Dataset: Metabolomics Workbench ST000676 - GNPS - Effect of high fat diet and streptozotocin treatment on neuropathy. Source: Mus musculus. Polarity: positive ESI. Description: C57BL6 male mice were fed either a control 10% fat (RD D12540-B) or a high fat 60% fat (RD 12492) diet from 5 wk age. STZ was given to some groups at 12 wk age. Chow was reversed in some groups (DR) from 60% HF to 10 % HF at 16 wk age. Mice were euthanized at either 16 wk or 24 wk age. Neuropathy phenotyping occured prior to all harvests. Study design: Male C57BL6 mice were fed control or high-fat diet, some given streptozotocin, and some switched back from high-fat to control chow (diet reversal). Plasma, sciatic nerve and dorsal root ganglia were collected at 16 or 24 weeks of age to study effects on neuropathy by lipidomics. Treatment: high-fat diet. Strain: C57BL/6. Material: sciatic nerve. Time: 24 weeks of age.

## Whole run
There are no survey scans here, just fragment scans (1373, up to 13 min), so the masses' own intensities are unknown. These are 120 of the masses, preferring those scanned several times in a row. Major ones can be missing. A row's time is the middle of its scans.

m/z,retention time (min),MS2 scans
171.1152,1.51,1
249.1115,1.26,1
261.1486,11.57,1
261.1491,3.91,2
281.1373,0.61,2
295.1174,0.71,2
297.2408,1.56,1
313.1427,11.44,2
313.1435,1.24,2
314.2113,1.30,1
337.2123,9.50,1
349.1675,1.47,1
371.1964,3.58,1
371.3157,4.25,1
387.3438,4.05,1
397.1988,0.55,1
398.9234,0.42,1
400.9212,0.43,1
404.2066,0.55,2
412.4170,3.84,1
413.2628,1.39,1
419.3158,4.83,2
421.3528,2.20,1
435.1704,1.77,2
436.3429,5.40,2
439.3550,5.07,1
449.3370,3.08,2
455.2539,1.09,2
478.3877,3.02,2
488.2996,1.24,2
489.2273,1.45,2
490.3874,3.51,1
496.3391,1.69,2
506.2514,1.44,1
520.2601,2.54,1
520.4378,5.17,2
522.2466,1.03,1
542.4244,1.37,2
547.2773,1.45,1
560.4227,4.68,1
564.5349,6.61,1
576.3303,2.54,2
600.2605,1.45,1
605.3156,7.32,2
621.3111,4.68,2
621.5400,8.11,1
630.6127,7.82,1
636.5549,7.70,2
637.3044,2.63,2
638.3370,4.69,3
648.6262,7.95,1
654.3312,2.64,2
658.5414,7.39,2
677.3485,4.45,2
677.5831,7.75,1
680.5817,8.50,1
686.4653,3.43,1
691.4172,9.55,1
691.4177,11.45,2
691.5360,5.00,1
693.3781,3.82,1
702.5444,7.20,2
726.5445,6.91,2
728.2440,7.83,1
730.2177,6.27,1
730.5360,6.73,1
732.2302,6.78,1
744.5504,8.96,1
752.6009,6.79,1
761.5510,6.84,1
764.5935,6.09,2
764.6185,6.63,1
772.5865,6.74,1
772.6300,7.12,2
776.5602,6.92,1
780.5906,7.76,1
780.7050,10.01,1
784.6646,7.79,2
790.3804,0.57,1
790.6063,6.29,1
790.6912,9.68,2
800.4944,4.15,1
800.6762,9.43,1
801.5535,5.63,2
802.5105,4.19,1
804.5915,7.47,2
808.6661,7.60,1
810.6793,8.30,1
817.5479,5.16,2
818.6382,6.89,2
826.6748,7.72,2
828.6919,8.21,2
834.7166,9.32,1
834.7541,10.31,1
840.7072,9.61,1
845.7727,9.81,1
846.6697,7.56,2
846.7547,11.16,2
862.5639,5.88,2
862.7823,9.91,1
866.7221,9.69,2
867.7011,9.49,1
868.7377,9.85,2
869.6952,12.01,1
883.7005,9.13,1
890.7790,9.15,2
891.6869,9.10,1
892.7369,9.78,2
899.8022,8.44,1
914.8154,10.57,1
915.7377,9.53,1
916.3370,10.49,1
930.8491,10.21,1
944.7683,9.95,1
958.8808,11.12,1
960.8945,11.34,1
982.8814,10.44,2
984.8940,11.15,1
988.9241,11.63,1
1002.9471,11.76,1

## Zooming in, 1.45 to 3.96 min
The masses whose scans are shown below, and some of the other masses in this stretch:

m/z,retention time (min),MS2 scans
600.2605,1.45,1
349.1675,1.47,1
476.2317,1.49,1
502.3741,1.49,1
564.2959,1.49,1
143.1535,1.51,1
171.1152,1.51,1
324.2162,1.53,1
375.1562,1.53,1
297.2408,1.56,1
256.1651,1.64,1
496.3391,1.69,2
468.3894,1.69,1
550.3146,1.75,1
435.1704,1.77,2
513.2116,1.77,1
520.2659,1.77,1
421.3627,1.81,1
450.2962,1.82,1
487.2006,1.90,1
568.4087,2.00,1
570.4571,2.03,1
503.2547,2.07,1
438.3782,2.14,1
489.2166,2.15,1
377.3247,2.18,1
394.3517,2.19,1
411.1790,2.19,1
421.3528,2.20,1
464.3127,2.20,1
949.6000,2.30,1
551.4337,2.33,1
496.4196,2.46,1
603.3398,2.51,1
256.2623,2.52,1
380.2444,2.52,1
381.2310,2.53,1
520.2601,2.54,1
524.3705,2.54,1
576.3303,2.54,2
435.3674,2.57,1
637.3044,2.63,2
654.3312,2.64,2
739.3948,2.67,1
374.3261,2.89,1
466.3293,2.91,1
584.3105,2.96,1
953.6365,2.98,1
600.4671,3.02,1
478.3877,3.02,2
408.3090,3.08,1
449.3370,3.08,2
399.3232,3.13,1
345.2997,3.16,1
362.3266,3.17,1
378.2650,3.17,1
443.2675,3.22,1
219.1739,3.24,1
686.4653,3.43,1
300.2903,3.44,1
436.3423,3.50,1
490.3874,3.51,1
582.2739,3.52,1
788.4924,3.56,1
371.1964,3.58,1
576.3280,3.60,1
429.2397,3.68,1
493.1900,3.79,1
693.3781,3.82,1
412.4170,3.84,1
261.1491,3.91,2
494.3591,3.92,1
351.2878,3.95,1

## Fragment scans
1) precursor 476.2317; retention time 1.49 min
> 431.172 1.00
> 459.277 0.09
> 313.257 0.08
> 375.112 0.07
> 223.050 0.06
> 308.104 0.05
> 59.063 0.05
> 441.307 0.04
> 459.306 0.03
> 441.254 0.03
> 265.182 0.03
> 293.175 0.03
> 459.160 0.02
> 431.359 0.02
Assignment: Precursor loses C2H7N to 431.172. Tentative formulas, best first: C31H30N3O2+ 0.10.

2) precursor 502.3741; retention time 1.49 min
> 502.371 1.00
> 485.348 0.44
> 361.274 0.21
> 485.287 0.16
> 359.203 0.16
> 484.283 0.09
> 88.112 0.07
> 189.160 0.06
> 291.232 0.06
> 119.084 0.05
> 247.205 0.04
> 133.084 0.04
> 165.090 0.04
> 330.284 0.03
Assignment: Tentatively CCCCCCCCCc1ccc(OCCOCCOCCOCCOCCOCCO)cc1 or a related isomer (C27H48O7, [M+NH4]+). Confidence 0.52.
Peak assignments:
165.090: C10H13O2+
247.205: C17H27O+
359.203: C18H31O7+
485.348: C27H49O7+ loss of NH3
502.371: C27H52NO7+ precursor
Possible structures for C27H48O7 [M+NH4]+ (probability):
CCCCCCCCCc1ccc(OCCOCCOCCOCCOCCOCCO)cc1: 37%
CCCCCCC(C)(C)c1ccc(OCCOCCOCCOCCOCCOCCO)cc1: 5%
CCC(C)CCC(CC)c1ccc(OCCOCCOCCOCCOCCOCCO)cc1: 4%
CCCCCC(C)(CC)c1ccc(OCCOCCOCCOCCOCCOCCO)cc1: 3%
not listed: 51%

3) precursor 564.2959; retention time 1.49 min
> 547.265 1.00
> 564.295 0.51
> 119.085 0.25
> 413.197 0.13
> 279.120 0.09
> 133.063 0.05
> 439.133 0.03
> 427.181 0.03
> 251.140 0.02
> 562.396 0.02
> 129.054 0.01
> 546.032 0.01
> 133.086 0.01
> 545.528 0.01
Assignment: Best ion formula, uncertain: C33H42NO7+. Confidence 0.57.
Peak assignments:
119.085: C9H11+
133.063: C9H9O+
279.120: C15H19O5+
413.197: C24H29O6+
547.265: C33H39O7+ loss of NH3
564.295: C33H42NO7+ precursor

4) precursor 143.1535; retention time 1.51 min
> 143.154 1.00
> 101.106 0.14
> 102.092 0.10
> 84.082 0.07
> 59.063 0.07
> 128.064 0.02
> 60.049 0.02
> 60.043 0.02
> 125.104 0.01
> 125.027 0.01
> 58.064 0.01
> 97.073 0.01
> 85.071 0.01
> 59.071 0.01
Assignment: Likely formula C8H18N2 ([M+H]+, ion C8H19N2+).

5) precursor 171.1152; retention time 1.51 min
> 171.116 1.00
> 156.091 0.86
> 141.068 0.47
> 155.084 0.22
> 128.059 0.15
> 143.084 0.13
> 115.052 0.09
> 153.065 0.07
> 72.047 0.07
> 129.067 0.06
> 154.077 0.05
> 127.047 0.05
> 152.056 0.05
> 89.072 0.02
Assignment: Precursor loses C2H4 to 143.084, C4H8 to 115.052.

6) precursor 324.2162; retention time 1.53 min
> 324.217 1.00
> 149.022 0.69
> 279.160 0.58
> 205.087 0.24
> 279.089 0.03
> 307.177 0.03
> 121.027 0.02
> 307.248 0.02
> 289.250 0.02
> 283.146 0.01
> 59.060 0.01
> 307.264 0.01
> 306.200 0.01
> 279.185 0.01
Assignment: Composition C18H30NO4+; not identified further. A better scan would help confirm this. Confidence 0.96.
Peak assignments:
149.022: C8H5O3+
279.160: C16H23O4+ loss of C2H7N
324.217: C18H30NO4+ precursor

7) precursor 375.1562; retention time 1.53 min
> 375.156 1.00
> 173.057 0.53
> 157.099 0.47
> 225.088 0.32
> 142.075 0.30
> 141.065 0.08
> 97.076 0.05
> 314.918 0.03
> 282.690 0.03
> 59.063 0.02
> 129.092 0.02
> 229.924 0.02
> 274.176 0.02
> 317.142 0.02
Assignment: Likely formula C22H24O4 ([M+Na]+, ion C22H24NaO4+). Confidence 0.77.
Peak assignments:
173.057: C9H10NaO2+
225.088: C13H14NaO2+
375.156: C22H24NaO4+ precursor

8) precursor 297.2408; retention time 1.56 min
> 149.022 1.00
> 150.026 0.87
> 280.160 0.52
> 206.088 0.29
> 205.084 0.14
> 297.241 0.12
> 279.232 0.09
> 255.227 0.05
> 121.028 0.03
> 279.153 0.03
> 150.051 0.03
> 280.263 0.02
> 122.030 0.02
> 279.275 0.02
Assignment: Best ion formula, uncertain: C18H33O3+. This spectrum alone may not be enough to confirm it. Much of the strong signal is not assigned to this ion.

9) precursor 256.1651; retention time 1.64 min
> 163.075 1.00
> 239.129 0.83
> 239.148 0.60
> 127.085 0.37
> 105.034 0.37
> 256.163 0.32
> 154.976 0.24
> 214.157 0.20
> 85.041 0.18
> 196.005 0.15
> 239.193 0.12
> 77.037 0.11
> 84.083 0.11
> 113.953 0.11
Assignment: Best ion formula, uncertain: C12H22N3O3+. A better scan would help confirm this.

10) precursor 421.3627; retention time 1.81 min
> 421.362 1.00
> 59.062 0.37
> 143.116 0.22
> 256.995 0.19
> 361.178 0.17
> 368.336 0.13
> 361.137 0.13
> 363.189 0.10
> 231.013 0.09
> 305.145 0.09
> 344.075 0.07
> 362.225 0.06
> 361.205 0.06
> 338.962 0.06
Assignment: Best ion formula, uncertain: C22H49N2O5+. This ion alone may not settle the call.

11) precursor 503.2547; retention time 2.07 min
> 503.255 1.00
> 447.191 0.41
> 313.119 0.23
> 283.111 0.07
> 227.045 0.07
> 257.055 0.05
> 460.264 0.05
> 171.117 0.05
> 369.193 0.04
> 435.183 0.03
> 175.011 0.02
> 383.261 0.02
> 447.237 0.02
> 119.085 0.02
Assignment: Precursor loses C4H8 to 447.191. By mass alone: 171.117 C13H15+. Tentative formulas, best first: C30H35N2O5+ 0.09.

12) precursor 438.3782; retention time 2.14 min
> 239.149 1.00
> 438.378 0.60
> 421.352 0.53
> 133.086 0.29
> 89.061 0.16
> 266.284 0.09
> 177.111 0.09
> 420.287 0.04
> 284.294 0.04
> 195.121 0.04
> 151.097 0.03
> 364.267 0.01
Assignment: Likely formula C23H48O6 ([M+NH4]+, ion C23H52NO6+). Confidence 0.98. Likely class: Organooxygen compounds.
Peak assignments:
195.121: C8H19O5+
239.149: C10H23O6+
421.352: C23H49O6+ loss of NH3
438.378: C23H52NO6+ precursor
Possible structures for C23H48O6 [M+NH4]+ (probability):
2-[2-[2-[2-(2-tridecoxyethoxy)ethoxy]ethoxy]ethoxy]ethanol, CCCCCCCCCCCCCOCCOCCOCCOCCOCCO: 20%
CCCCCCCCCCCC(C)OCCOCCOCCOCCOCCO (in silico): 8%
CC(C)CC(C)CCCC(C)CCOCCOCCOCCOCCOCCO: 3%
not listed: 69%

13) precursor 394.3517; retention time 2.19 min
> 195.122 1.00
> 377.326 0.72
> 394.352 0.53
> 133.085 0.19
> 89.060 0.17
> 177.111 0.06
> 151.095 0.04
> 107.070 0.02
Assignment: Likely formula C21H44O5 ([M+NH4]+, ion C21H48NO5+). Confidence 0.95. Likely class: Organooxygen compounds.
Peak assignments:
151.095: C6H15O4+
195.122: C8H19O5+
377.326: C21H45O5+ loss of NH3
394.352: C21H48NO5+ precursor
Possible structures for C21H44O5 [M+NH4]+ (probability):
2-[2-[2-(2-tridecoxyethoxy)ethoxy]ethoxy]ethanol, CCCCCCCCCCCCCOCCOCCOCCOCCO: 26%
2-[2-[2-[2-(11-methyldodecoxy)ethoxy]ethoxy]ethoxy]ethanol, CC(C)CCCCCCCCCCOCCOCCOCCOCCO: 3%
not listed: 71%

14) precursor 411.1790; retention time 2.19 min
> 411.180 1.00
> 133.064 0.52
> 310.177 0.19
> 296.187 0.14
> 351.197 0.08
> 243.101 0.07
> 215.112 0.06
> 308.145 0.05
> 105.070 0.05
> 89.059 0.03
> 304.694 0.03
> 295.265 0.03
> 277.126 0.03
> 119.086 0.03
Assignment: Best ion formula, uncertain: C24H27O6+. Confidence 0.59.
Peak assignments:
105.070: C8H9+
119.086: C9H11+
133.064: C9H9O+
243.101: C15H15O3+
411.180: C24H27O6+ precursor
Possible structures for C24H26O6 [M+H]+ (probability):
Cc1cc(C)cc(C(=O)OC2COC3C(OC(=O)c4cc(C)cc(C)c4)COC23)c1 (in silico): 14%
not listed: 86%

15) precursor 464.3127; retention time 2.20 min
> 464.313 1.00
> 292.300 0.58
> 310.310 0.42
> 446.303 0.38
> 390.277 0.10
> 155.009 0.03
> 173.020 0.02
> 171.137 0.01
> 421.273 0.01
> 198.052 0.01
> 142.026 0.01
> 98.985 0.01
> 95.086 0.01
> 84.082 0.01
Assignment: [M+H]+ of LPE O-18:2, C23H46NO6P. Confidence 0.95.
Peak assignments:
155.009: C3H8O5P+
292.300: C20H38N+
310.310: C20H40NO+
390.277: C20H41NO4P+ loss of C3H6O2
446.303: C23H45NO5P+ loss of H2O
464.313: C23H47NO6P+ precursor

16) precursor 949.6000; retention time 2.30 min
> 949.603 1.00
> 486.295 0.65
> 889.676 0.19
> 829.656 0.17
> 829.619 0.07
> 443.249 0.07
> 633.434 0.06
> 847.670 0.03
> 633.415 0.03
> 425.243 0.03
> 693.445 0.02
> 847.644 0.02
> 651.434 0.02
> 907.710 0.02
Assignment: Probably LPE O-18:2, C23H46NO6P, as [2M+Na]+. This ion alone may not settle the call. Confidence 0.73.

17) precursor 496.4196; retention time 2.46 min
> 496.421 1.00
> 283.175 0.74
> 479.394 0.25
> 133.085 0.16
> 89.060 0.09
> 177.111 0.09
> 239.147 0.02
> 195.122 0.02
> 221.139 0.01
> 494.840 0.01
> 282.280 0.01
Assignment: Likely formula C26H54O7 ([M+NH4]+, ion C26H58NO7+). Confidence 0.99. Likely class: Organooxygen compounds.
Peak assignments:
283.175: C12H27O7+
479.394: C26H55O7+ loss of NH3
496.421: C26H58NO7+ precursor

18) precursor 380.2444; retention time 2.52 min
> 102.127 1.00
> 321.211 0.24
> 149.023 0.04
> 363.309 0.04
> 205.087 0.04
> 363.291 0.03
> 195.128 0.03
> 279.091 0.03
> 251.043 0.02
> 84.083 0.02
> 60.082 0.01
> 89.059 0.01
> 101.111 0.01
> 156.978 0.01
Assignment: By mass alone: 102.127 C6H16N+. Tentative formulas, best first: C18H38NO5S+ 0.11.

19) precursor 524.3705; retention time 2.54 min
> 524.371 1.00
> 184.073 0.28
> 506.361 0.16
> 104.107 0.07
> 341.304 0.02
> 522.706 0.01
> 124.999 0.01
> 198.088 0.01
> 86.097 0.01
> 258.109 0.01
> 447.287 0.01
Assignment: LPC 18:0, C26H54NO7P, [M+H]+; lysophosphatidylcholine by its class-specific fragments. Branching and the place of the chain on the backbone are not determined.
Peak assignments:
104.107: C5H14NO+
124.999: C2H6O4P+
184.073: C5H15NO4P+
198.088: C6H17NO4P+
341.304: C21H41O3+
506.361: C26H53NO6P+ loss of H2O
524.371: C26H55NO7P+ precursor

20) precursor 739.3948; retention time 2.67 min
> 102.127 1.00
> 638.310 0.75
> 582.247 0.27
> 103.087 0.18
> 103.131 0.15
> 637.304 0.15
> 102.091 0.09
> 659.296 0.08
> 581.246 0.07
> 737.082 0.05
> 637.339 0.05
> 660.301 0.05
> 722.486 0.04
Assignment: By mass alone: 103.087 C4H11N2O+, 102.127 C6H16N+.

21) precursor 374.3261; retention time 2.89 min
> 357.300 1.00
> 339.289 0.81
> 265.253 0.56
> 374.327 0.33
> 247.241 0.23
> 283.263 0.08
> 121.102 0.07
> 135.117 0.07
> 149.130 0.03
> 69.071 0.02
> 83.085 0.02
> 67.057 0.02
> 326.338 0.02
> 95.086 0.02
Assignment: [M+NH4]+ of MG 18:1, C21H40O4. Confidence 0.90.
Peak assignments:
135.117: C10H15+
247.241: C18H31+
265.253: C18H33O+
283.263: C18H35O2+ loss of C3H9NO2
339.289: C21H39O3+ loss of H2O + NH3
357.300: C21H41O4+ loss of NH3
374.327: C21H44NO4+ precursor

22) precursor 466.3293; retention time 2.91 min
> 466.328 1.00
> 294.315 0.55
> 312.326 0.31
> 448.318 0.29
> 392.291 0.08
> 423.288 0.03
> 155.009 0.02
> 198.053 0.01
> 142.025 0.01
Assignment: Likely formula C23H48NO6P ([M+H]+, ion C23H49NO6P+). Confidence 0.98. Likely class: Glycerophospholipids.
Peak assignments:
155.009: C3H8O5P+
294.315: C20H40N+
312.326: C20H42NO+
392.291: C20H43NO4P+ loss of C3H6O2
423.288: C21H44O6P+ loss of C2H5N
448.318: C23H47NO5P+ loss of H2O
466.328: C23H49NO6P+ precursor

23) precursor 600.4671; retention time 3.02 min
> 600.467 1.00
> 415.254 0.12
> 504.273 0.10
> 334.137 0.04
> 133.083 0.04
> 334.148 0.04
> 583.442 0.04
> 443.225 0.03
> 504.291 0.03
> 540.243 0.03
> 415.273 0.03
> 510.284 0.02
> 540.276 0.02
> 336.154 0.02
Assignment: Tentatively Polidocanol, CCCCCCCCCCCCOCCOCCOCCOCCOCCOCCOCCOCCOCCO or a related isomer (C30H62O10, [M+NH4]+).

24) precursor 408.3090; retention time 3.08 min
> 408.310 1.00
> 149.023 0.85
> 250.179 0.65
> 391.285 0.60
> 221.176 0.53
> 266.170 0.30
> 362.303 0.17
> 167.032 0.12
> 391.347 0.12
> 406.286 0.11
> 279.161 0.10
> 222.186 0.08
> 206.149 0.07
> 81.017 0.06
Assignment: Composition C24H42NO4+; not identified further. Confidence 0.99. Likely class: Benzene and substituted derivatives.
Peak assignments:
149.023: C8H5O3+
167.032: C8H7O4+
221.176: C14H23NO+•
250.179: C15H24NO2+
362.303: C23H40NO2+ loss of CH2O2
391.285: C24H39O4+ loss of NH3
408.310: C24H42NO4+ precursor

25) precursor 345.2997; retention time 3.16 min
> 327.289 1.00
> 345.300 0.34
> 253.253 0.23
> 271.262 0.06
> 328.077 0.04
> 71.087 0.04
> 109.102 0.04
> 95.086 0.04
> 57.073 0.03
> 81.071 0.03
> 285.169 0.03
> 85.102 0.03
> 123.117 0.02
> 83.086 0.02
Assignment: Composition C20H41O4+; not identified further. Confidence 1.00. Likely class: Glycerolipids.
Peak assignments:
253.253: C17H33O+ loss of C3H8O3
271.262: C17H35O2+ loss of C3H6O2
327.289: C20H39O3+ loss of H2O
345.300: C20H41O4+ precursor

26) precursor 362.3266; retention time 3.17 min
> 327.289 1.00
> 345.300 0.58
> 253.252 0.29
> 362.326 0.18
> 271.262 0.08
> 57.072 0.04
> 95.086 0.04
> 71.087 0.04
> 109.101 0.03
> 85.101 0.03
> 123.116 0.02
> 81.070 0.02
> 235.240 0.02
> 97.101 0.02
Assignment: Probably MG 17:0, C20H40O4, as [M+NH4]+. Confidence 0.83.
Peak assignments:
253.252: C17H33O+
271.262: C17H35O2+ loss of C3H9NO2
327.289: C20H39O3+ loss of H2O + NH3
345.300: C20H41O4+ loss of NH3
362.326: C20H44NO4+ precursor

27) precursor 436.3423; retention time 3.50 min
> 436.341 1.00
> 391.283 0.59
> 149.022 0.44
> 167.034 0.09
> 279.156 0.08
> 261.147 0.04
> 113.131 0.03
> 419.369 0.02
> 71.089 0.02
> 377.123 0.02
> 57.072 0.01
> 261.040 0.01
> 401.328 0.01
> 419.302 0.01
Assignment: Likely formula C26H42O4 ([M+NH4]+, ion C26H46NO4+). Confidence 0.94. Likely class: Benzene and substituted derivatives.
Peak assignments:
113.131: C8H17+
149.022: C8H5O3+
167.034: C8H7O4+
391.283: C24H39O4+ loss of C2H7N
436.341: C26H46NO4+ precursor

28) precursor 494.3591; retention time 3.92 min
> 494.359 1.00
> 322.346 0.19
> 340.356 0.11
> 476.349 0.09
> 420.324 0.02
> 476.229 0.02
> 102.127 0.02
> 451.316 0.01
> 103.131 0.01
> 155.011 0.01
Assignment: [M+H]+ of LPE O-20:1, C25H52NO6P. Confidence 0.91.
Peak assignments:
102.127: C6H16N+
322.346: C22H44N+
340.356: C22H46NO+
420.324: C22H47NO4P+ loss of C3H6O2
451.316: C23H48O6P+ loss of C2H5N
476.349: C25H51NO5P+ loss of H2O
494.359: C25H53NO6P+ precursor

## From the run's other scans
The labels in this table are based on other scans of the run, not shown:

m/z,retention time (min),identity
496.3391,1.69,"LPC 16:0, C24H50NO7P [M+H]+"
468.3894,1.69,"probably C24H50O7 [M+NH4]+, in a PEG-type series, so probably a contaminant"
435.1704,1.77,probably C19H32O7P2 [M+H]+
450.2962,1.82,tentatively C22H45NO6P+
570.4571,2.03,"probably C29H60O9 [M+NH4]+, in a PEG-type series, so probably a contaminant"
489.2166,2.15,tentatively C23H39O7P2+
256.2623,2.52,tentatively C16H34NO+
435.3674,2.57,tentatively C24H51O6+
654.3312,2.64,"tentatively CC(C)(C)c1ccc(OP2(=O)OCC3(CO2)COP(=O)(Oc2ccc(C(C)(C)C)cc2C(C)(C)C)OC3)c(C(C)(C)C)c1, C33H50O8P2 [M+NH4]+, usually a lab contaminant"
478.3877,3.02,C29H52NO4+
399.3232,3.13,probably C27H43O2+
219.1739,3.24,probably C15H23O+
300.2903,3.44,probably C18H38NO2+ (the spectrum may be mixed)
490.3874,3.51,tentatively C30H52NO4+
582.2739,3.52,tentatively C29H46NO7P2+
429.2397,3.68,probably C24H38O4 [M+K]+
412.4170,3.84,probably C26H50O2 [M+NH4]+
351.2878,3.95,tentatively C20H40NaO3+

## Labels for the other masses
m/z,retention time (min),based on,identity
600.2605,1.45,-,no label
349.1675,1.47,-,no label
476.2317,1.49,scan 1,no label
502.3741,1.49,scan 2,"tentatively CCCCCCCCCc1ccc(OCCOCCOCCOCCOCCOCCO)cc1 or an isomer, C27H48O7 [M+NH4]+, usually a lab contaminant"
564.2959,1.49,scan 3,tentatively C33H42NO7+
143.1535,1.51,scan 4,probably C8H18N2 [M+H]+
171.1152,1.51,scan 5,no label
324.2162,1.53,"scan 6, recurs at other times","probably C18H30NO4+ (perhaps background, or a peak's tail)"
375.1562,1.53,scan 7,probably C22H24O4 [M+Na]+
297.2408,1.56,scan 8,tentatively C18H33O3+ (the spectrum may be mixed)
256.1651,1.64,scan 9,tentatively C12H22N3O3+
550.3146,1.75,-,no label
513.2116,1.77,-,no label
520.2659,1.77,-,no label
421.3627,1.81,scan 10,tentatively C22H49N2O5+
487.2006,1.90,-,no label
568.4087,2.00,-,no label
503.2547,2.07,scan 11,no label
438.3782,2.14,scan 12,"probably C23H48O6 [M+NH4]+, in a PEG-type series, so probably a contaminant"
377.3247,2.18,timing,"probably [M+H]+ of the molecule that gives 394.3517 (C21H44O5), in a PEG-type series, so probably a contaminant"
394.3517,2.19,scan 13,"probably C21H44O5 [M+NH4]+, in a PEG-type series, so probably a contaminant"
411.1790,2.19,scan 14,tentatively C24H27O6+
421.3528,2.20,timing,"probably [M+H]+ of the molecule that gives 438.3782 (C23H48O6), in a PEG-type series, so probably a contaminant"
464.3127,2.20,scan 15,"LPE O-18:2, C23H46NO6P [M+H]+"
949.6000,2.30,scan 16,"likely LPE O-18:2, C23H46NO6P [2M+Na]+"
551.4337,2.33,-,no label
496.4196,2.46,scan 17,probably C26H54O7 [M+NH4]+
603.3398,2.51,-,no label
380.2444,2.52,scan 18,no label
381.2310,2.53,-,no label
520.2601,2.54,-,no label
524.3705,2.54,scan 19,"LPC 18:0, C26H54NO7P [M+H]+"
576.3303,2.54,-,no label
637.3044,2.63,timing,"probably [M+H]+ of the molecule that gives 654.3312 (C33H50O8P2), usually a lab contaminant"
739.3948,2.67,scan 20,no label
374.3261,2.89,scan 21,"MG 18:1, C21H40O4 [M+NH4]+"
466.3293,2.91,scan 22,probably C23H48NO6P [M+H]+
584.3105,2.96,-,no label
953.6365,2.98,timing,probably [2M+Na]+ of the molecule that gives 466.3293 (C23H48NO6P)
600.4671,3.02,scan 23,"tentatively Polidocanol or an isomer, C30H62O10 [M+NH4]+, usually a lab contaminant"
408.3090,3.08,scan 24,C24H42NO4+
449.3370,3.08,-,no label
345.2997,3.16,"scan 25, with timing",probably [M+H]+ of the molecule that gives 362.3266 (likely MG 17:0)
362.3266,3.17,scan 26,"likely MG 17:0, C20H40O4 [M+NH4]+"
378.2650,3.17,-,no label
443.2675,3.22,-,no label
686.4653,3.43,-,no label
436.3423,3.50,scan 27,probably C26H42O4 [M+NH4]+
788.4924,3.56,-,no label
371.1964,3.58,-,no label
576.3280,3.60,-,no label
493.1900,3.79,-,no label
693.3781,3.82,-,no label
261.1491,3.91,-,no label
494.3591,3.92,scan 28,"LPE O-20:1, C25H52NO6P [M+H]+"

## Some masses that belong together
- At 2.14 min, 2 masses probably come from one molecule, C23H48O6, in a PEG-type series, so probably a contaminant: 438.3782 [M+NH4]+ and 421.3528 [M+H]+.
- At 2.19 min, 2 masses probably come from one molecule, C21H44O5, in a PEG-type series, so probably a contaminant: 394.3517 [M+NH4]+ and 377.3247 [M+H]+.
- At 2.64 min, 2 masses probably come from one molecule, tentatively CC(C)(C)c1ccc(OP2(=O)OCC3(CO2)COP(=O)(Oc2ccc(C(C)(C)C)cc2C(C)(C)C)OC3)c(C(C)(C)C)c1 (C33H50O8P2), usually a lab contaminant: 654.3312 [M+NH4]+ and 637.3044 [M+H]+.
- At 2.91 min, 2 masses probably come from one molecule, C23H48NO6P: 466.3293 [M+H]+ and 953.6365 [2M+Na]+.
- At 3.17 min, 2 masses probably come from one molecule, likely MG 17:0 (C20H40O4): 362.3266 [M+NH4]+ and 345.2997 [M+H]+.